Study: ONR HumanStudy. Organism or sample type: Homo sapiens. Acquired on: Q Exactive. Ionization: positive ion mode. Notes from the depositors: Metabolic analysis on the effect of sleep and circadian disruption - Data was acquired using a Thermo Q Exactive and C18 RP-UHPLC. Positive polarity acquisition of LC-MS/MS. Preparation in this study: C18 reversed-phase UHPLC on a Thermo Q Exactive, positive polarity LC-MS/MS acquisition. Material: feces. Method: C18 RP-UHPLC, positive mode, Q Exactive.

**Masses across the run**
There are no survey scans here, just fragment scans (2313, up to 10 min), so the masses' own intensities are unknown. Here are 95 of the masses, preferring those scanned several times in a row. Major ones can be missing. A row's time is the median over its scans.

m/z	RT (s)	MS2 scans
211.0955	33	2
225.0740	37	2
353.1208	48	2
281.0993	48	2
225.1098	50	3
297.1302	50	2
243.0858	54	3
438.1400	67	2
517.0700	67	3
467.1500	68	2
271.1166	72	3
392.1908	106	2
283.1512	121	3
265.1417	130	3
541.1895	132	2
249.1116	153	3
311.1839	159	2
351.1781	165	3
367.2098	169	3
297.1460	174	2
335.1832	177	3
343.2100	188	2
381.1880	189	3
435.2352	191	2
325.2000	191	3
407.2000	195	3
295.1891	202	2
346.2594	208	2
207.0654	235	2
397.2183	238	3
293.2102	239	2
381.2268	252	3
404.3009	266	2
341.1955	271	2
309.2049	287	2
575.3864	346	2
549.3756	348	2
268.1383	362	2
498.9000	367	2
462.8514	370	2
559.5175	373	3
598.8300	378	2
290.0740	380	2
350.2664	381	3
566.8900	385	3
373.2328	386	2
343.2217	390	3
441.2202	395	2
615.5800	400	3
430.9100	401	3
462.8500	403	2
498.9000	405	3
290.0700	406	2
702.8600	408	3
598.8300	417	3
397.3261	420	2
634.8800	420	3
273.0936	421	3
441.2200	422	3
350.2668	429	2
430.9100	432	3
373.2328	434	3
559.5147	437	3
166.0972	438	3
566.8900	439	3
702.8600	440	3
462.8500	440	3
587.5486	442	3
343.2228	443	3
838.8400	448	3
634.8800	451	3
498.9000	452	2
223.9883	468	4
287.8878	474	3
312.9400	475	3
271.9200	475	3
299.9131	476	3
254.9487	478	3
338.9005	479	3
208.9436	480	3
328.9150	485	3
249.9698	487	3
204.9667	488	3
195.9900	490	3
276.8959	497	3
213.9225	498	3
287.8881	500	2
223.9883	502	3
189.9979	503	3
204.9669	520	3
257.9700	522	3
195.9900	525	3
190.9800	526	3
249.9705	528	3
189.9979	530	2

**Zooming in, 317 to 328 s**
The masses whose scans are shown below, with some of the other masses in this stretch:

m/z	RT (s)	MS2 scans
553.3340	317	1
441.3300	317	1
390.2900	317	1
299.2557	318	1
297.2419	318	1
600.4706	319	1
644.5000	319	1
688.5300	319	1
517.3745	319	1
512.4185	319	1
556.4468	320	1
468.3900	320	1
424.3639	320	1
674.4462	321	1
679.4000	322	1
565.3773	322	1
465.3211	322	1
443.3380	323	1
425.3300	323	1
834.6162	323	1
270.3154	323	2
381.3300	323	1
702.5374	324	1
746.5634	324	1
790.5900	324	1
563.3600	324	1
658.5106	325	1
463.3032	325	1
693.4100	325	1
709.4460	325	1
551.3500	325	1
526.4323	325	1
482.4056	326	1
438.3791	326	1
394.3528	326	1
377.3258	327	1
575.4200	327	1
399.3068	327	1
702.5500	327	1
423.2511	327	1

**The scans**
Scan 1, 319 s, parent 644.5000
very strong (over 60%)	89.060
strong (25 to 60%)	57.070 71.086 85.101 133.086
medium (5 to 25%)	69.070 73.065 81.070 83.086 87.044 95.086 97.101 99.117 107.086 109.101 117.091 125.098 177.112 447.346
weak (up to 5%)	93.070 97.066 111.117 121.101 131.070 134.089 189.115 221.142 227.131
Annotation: Small ions: 109.101 C8H13+, 107.086 C8H11+, 99.117 C7H15+, 97.101 C7H13+, 95.086 C7H11+, 89.060 C4H9O2+, 87.044 C4H7O2+, 85.101 C6H13+, 83.086 C6H11+, 81.070 C6H9+, 71.086 C5H11+, 69.070 C5H9+, 57.070 C4H9+. Often a marker: 89.060 (polyethylene glycol unit); isomers are possible. Formula: undetermined. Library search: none.

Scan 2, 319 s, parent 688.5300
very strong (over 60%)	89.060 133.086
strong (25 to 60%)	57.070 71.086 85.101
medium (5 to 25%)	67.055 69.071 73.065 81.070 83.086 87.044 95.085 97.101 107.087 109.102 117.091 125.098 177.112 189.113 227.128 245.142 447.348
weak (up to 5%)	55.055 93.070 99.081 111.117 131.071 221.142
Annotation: Small ions: 109.102 C8H13+, 107.087 C8H11+, 97.101 C7H13+, 95.085 C7H11+, 89.060 C4H9O2+, 87.044 C4H7O2+, 85.101 C6H13+, 83.086 C6H11+, 81.070 C6H9+, 71.086 C5H11+, 69.071 C5H9+, 67.055 C5H7+, 57.070 C4H9+. Often a marker: 89.060 (polyethylene glycol unit); isomers are possible. Formula: undetermined. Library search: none.

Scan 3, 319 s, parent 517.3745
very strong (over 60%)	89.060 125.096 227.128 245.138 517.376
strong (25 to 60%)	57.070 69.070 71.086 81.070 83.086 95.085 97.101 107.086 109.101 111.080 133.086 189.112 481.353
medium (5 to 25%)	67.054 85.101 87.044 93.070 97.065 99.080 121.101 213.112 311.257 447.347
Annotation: Tentative composition C28H53O8+.
Peak formulas, by exact mass:
  57.070 C4H9+
  67.054 C5H7+
  69.070 C5H9+
  71.086 C5H11+
  81.070 C6H9+
  83.086 C6H11+
  85.101 C6H13+
  87.044 C4H7O2+
  93.070 C7H9+
  95.085 C7H11+
  97.065 C6H9O+
  97.101 C7H13+
  99.080 C6H11O+
  107.086 C8H11+
  109.101 C8H13+
  111.080 C7H11O+
  121.101 C9H13+
  189.112 C9H17O4+
  213.112 C11H17O4+
  227.128 C12H19O4+
  245.138 C12H21O5+
  311.257 C19H35O3+
  481.353 C28H49O6+ loss of 2 H2O
  517.376 C28H53O8+ precursor

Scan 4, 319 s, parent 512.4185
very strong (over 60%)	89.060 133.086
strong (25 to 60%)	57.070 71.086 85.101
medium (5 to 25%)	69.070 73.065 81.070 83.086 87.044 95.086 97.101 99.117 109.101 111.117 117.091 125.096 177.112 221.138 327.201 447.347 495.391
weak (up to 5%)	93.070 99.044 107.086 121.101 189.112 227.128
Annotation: Tentatively Dodecylheptaglycol, CCCCCCCCCCCCOCCOCCOCCOCCOCCOCCOCCO or a related isomer (C26H54O8, [M+NH4]+). Confidence 0.53. Likely class: Organooxygen compounds.
Peak formulas, by exact mass:
  57.070 C4H9+
  69.070 C5H9+
  71.086 C5H11+
  73.065 C4H9O+
  81.070 C6H9+
  83.086 C6H11+
  85.101 C6H13+
  87.044 C4H7O2+
  89.060 C4H9O2+
  93.070 C7H9+
  95.086 C7H11+
  97.101 C7H13+
  99.117 C7H15+
  107.086 C8H11+
  109.101 C8H13+
  111.117 C8H15+
  117.091 C6H13O2+
  121.101 C9H13+
  133.086 C6H13O3+
  177.112 C8H17O4+
  189.112 C9H17O4+
  221.138 C10H21O5+
  227.128 C12H19O4+
  327.201 C14H31O8+ loss of C12H27N
  495.391 C26H55O8+ loss of NH3

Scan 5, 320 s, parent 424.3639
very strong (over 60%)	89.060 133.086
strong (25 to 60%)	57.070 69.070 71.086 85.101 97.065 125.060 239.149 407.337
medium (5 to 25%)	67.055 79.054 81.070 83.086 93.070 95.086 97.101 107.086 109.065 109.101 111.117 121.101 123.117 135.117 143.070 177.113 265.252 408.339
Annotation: Tentatively Laureth-5, CCCCCCCCCCCCOCCOCCOCCOCCOCCO or a related isomer (C22H46O6, [M+NH4]+). Confidence 0.63.
Peak formulas, by exact mass:
  57.070 C4H9+
  67.055 C5H7+
  69.070 C5H9+
  71.086 C5H11+
  79.054 C6H7+
  81.070 C6H9+
  83.086 C6H11+
  85.101 C6H13+
  93.070 C7H9+
  95.086 C7H11+
  97.065 C6H9O+
  97.101 C7H13+
  107.086 C8H11+
  109.065 C7H9O+
  109.101 C8H13+
  111.117 C8H15+
  121.101 C9H13+
  123.117 C9H15+
  125.060 C7H9O2+
  135.117 C10H15+
  143.070 C7H11O3+
  239.149 C10H23O6+ loss of C12H27N
  407.337 C22H47O6+ loss of NH3

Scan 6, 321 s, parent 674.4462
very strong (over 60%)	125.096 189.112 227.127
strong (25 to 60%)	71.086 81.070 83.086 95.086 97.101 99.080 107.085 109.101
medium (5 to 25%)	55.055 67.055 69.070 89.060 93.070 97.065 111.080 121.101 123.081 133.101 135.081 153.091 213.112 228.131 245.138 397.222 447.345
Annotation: Small ions: 133.101 C10H13+, 121.101 C9H13+, 109.101 C8H13+, 107.085 C8H11+, 97.101 C7H13+, 95.086 C7H11+, 93.070 C7H9+, 89.060 C4H9O2+, 83.086 C6H11+, 81.070 C6H9+, 71.086 C5H11+, 69.070 C5H9+, 67.055 C5H7+, 55.055 C4H7+. Often a marker: 89.060 (polyethylene glycol unit); isomers are possible. Tentative formulas, best first: C35H64NO11+ 0.15. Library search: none.

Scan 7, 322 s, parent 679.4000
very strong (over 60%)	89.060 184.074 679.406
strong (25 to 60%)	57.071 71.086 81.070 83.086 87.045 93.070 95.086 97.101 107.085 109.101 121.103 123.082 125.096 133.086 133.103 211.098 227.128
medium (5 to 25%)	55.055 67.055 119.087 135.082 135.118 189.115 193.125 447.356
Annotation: Small ions: 119.087 C9H11+, 109.101 C8H13+, 107.085 C8H11+, 97.101 C7H13+, 95.086 C7H11+, 93.070 C7H9+, 89.060 C4H9O2+, 87.045 C4H7O2+, 83.086 C6H11+, 81.070 C6H9+, 71.086 C5H11+, 67.055 C5H7+, 57.071 C4H9+, 55.055 C4H7+. Often a marker: 89.060 (polyethylene glycol unit); isomers are possible. Formula: undetermined. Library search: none.

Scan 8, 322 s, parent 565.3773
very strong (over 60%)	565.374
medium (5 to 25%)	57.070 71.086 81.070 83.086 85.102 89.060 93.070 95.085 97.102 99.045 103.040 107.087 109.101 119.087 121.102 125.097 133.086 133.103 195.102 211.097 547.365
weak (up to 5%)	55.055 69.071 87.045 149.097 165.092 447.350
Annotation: Neutral losses: H2O to 547.365. Tentative formulas, best first: C32H53O8+ 0.59. If right, neutral C32H52O8, [M+H]+. Under C32H53O8+: fragment formulas: 547.365 C32H51O7+, 447.350 C28H47O4+, 211.097 C11H15O4+, 195.102 C11H15O3+, 149.097 C10H13O+, 121.102 C9H13+, 119.087 C9H11+, 109.101 C8H13+, 107.087 C8H11+, 103.040 C4H7O3+, 99.045 C5H7O2+, 97.102 C7H13+, 95.085 C7H11+, 93.070 C7H9+, 87.045 C4H7O2+, 85.102 C6H13+, 83.086 C6H11+, 81.070 C6H9+, 71.086 C5H11+, 69.071 C5H9+, 57.070 C4H9+, 55.055 C4H7+. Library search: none.

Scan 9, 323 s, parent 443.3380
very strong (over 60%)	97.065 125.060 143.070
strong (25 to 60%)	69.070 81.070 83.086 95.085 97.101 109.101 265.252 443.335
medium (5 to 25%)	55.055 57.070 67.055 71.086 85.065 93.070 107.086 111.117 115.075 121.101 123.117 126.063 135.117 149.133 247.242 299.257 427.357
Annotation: Tentative formulas, best first: C25H47O6+ 0.76. If right, neutral C25H46O6, [M+H]+. Under C25H47O6+: fragments: 299.257 C18H35O3+, 265.252 C18H33O+, 247.242 C18H31+, 149.133 C11H17+, 143.070 C7H11O3+, 135.117 C10H15+, 125.060 C7H9O2+, 123.117 C9H15+, 121.101 C9H13+, 115.075 C6H11O2+, 111.117 C8H15+, 109.101 C8H13+, 107.086 C8H11+, 97.101 C7H13+, 97.065 C6H9O+, 95.085 C7H11+, 93.070 C7H9+, 85.065 C5H9O+, 83.086 C6H11+, 81.070 C6H9+, 71.086 C5H11+, 69.070 C5H9+, 67.055 C5H7+, 57.070 C4H9+, 55.055 C4H7+. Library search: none.

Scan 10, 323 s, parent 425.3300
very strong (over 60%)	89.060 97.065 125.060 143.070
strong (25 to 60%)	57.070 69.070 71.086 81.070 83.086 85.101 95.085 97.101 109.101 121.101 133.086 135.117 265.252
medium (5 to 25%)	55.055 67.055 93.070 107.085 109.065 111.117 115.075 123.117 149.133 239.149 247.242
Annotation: Small ions: 149.133 C11H17+, 135.117 C10H15+, 123.117 C9H15+, 121.101 C9H13+, 111.117 C8H15+, 109.101 C8H13+, 107.085 C8H11+, 97.101 C7H13+, 95.085 C7H11+, 93.070 C7H9+, 89.060 C4H9O2+, 85.101 C6H13+, 83.086 C6H11+, 81.070 C6H9+, 71.086 C5H11+, 69.070 C5H9+, 67.055 C5H7+, 57.070 C4H9+, 55.055 C4H7+. Often a marker: 89.060 (polyethylene glycol unit); isomers are possible. Formula: undetermined. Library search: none.

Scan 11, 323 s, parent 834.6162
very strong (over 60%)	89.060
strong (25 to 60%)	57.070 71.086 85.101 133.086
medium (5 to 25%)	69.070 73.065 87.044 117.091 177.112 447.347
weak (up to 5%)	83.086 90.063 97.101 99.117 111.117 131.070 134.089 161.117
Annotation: Likely formula C41H84O15 ([M+NH4]+, ion C41H88NO15+). Confidence 0.83.
Chance of each structure for C41H84O15 [M+NH4]+:
  CCCCCCCCCCCCCOCCOCCOCCOCCOCCOCCOCCOCCOCCOCCOCCOCCOCCOCCO 28%
  CC(C)CCCCCCCCCCOCCOCCOCCOCCOCCOCCOCCOCCOCCOCCOCCOCCOCCOCCO 6%
  something else 66%
Peak formulas, by exact mass:
  57.070 C4H9+
  69.070 C5H9+
  71.086 C5H11+
  73.065 C4H9O+
  85.101 C6H13+
  87.044 C4H7O2+
  89.060 C4H9O2+
  97.101 C7H13+
  117.091 C6H13O2+
  131.070 C6H11O3+
  133.086 C6H13O3+
  177.112 C8H17O4+
  447.347 C28H47O4+

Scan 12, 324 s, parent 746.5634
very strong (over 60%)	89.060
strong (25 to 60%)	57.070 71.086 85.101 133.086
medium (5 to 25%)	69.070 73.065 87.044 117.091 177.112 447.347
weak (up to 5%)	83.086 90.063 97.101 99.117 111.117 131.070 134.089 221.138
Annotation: Likely formula C37H76O13 ([M+NH4]+, ion C37H80NO13+). Confidence 0.98.
Peak formulas, by exact mass:
  57.070 C4H9+
  69.070 C5H9+
  71.086 C5H11+
  73.065 C4H9O+
  85.101 C6H13+
  87.044 C4H7O2+
  89.060 C4H9O2+
  97.101 C7H13+
  99.117 C7H15+
  117.091 C6H13O2+
  133.086 C6H13O3+
  177.112 C8H17O4+

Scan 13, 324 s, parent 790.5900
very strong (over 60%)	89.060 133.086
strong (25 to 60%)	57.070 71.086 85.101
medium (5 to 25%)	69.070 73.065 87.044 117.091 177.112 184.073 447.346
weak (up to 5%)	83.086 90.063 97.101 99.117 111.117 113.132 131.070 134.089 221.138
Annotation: Likely formula C39H80O14 ([M+NH4]+, ion C39H84NO14+). Confidence 0.90.
Chance of each structure for C39H80O14 [M+NH4]+:
  CCCCCCCCCCCCCOCCOCCOCCOCCOCCOCCOCCOCCOCCOCCOCCOCCOCCO 26%
  CC(C)CCCCCCCCCCOCCOCCOCCOCCOCCOCCOCCOCCOCCOCCOCCOCCOCCO 5%
  something else 69%
Peak formulas, by exact mass:
  57.070 C4H9+
  69.070 C5H9+
  71.086 C5H11+
  73.065 C4H9O+
  85.101 C6H13+
  87.044 C4H7O2+
  89.060 C4H9O2+
  97.101 C7H13+
  99.117 C7H15+
  117.091 C6H13O2+
  131.070 C6H11O3+
  133.086 C6H13O3+
  177.112 C8H17O4+

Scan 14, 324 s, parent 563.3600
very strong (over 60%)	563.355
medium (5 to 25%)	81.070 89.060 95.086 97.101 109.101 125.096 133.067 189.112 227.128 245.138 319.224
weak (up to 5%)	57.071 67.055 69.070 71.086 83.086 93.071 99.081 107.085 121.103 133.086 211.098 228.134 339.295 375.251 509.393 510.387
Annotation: Tentative composition C30H52NaO8+. This ion alone may not settle the call. Confidence 0.58.
Peak formulas, by exact mass:
  57.071 C4H9+
  67.055 C5H7+
  69.070 C5H9+
  71.086 C5H11+
  81.070 C6H9+
  83.086 C6H11+
  93.071 C7H9+
  95.086 C7H11+
  97.101 C7H13+
  99.081 C6H11O+
  107.085 C8H11+
  109.101 C8H13+
  189.112 C9H17O4+
  211.098 C11H15O4+
  227.128 C12H19O4+
  319.224 C18H32NaO3+
  563.355 C30H52NaO8+ precursor

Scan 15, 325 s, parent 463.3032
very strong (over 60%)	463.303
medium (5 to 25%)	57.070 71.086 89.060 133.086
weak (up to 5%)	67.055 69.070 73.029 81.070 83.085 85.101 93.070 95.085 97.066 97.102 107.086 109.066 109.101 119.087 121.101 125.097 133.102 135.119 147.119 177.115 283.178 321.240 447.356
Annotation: Small ions: 133.102 C10H13+, 121.101 C9H13+, 109.101 C8H13+, 109.066 C7H9O+, 107.086 C8H11+, 97.102 C7H13+, 97.066 C6H9O+, 95.085 C7H11+, 93.070 C7H9+, 89.060 C4H9O2+, 85.101 C6H13+, 83.085 C6H11+, 81.070 C6H9+, 73.029 C3H5O2+, 71.086 C5H11+, 69.070 C5H9+, 67.055 C5H7+, 57.070 C4H9+. Often a marker: 89.060 (polyethylene glycol unit); isomers are possible. Tentative formulas, best first: C27H43O6+ 0.33. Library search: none.

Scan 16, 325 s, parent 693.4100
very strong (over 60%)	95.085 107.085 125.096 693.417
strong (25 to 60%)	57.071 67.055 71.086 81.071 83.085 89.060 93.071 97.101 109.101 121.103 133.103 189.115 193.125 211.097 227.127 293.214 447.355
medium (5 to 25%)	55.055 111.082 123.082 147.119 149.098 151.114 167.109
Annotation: Small ions: 111.082 C7H11O+, 109.101 C8H13+, 107.085 C8H11+, 97.101 C7H13+, 95.085 C7H11+, 93.071 C7H9+, 89.060 C4H9O2+, 83.085 C6H11+, 81.071 C6H9+, 71.086 C5H11+, 67.055 C5H7+, 57.071 C4H9+, 55.055 C4H7+. Often a marker: 89.060 (polyethylene glycol unit); isomers are possible. Formula: undetermined. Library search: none.

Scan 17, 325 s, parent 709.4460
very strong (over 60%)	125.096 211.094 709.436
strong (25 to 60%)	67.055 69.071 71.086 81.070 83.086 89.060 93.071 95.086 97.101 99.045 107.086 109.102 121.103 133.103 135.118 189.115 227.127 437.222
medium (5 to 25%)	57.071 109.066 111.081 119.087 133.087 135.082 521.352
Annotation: Small ions: 119.087 C9H11+, 111.081 C7H11O+, 109.102 C8H13+, 107.086 C8H11+, 99.045 C5H7O2+, 97.101 C7H13+, 95.086 C7H11+, 93.071 C7H9+, 89.060 C4H9O2+, 83.086 C6H11+, 81.070 C6H9+, 71.086 C5H11+, 69.071 C5H9+, 67.055 C5H7+, 57.071 C4H9+. Often a marker: 89.060 (polyethylene glycol unit); isomers are possible. Formula: undetermined. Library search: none.

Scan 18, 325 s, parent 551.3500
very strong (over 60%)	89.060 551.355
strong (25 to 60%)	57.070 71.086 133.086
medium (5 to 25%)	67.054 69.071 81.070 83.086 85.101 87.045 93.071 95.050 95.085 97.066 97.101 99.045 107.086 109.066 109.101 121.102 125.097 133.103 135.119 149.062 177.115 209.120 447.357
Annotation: Tentative composition C29H52NaO8+. This scan alone may not settle the call. Confidence 0.67.
Chance of each structure for C29H52O8 [M+Na]+:
  CCCCCCC(C)(C)c1ccc(OCCOCCOCCOCCOCCOCCOCCO)cc1 26%
  something else 74%
Peak formulas, by exact mass:
  57.070 C4H9+
  67.054 C5H7+
  69.071 C5H9+
  71.086 C5H11+
  81.070 C6H9+
  83.086 C6H11+
  85.101 C6H13+
  87.045 C4H7O2+
  93.071 C7H9+
  95.050 C6H7O+
  95.085 C7H11+
  97.066 C6H9O+
  97.101 C7H13+
  99.045 C5H7O2+
  107.086 C8H11+
  109.066 C7H9O+
  109.101 C8H13+
  121.102 C9H13+
  551.355 C29H52NaO8+ precursor

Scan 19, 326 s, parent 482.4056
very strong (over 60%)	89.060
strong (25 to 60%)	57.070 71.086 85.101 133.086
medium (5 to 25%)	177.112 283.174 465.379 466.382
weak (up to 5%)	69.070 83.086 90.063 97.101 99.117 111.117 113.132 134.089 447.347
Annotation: Likely formula C25H52O7 ([M+NH4]+, ion C25H56NO7+). Confidence 1.00. Likely class: Organooxygen compounds.
Peak formulas, by exact mass:
  57.070 C4H9+
  69.070 C5H9+
  71.086 C5H11+
  85.101 C6H13+
  99.117 C7H15+
  283.174 C12H27O7+ loss of C13H29N
  465.379 C25H53O7+ loss of NH3

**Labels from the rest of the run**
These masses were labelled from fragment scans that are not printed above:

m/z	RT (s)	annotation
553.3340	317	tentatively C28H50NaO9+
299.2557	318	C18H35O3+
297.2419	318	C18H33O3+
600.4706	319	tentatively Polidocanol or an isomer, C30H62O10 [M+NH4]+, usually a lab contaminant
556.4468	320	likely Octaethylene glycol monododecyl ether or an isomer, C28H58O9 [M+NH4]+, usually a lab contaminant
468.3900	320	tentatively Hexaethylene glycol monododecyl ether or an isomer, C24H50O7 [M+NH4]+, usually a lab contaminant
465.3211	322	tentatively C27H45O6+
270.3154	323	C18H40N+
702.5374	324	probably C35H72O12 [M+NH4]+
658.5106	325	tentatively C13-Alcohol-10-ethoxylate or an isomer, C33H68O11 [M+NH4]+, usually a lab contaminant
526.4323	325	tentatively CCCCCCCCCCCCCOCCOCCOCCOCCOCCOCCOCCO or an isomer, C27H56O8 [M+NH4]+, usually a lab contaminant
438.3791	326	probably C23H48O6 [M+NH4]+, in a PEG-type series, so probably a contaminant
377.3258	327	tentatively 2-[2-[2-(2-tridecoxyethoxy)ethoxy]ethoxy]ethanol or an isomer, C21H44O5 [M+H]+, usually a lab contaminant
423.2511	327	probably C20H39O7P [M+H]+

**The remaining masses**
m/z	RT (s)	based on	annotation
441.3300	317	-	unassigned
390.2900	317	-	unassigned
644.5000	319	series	likely a PEG-type polymer or detergent, in a series 44.026 Da apart in neutral mass
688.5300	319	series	likely a PEG-type polymer or detergent, in a series 44.026 Da apart in neutral mass
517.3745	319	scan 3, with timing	tentatively C28H53O8+, though it may just be [M+Na]+ of the molecule that gives 512.4185 (tentatively Dodecylheptaglycol or an isomer), usually a lab contaminant
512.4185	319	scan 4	tentatively Dodecylheptaglycol or an isomer, C26H54O8 [M+NH4]+, usually a lab contaminant
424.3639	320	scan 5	tentatively Laureth-5 or an isomer, C22H46O6 [M+NH4]+, usually a lab contaminant
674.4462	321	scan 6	unassigned
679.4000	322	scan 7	unassigned
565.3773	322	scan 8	unassigned
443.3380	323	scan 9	unassigned
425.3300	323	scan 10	unassigned
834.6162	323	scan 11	probably C41H84O15 [M+NH4]+
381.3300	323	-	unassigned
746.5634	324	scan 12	probably C37H76O13 [M+NH4]+
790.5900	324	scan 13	probably C39H80O14 [M+NH4]+
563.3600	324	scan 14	tentatively C30H52NaO8+
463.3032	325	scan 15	unassigned
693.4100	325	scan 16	unassigned
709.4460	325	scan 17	unassigned
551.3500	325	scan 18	tentatively C29H52NaO8+
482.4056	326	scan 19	probably C25H52O7 [M+NH4]+, in a PEG-type series, so probably a contaminant
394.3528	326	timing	probably [M+NH4]+ of the molecule that gives 377.3258 (C21H44O5), usually a lab contaminant
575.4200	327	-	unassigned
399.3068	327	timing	probably [M+Na]+ of the molecule that gives 377.3258 (C21H44O5), usually a lab contaminant
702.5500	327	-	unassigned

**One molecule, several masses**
- At 327 s, 3 masses probably come from one molecule, tentatively 2-[2-[2-(2-tridecoxyethoxy)ethoxy]ethoxy]ethanol or an isomer (C21H44O5), usually a lab contaminant: 377.3258 [M+H]+, 399.3068 [M+Na]+ and 394.3528 [M+NH4]+.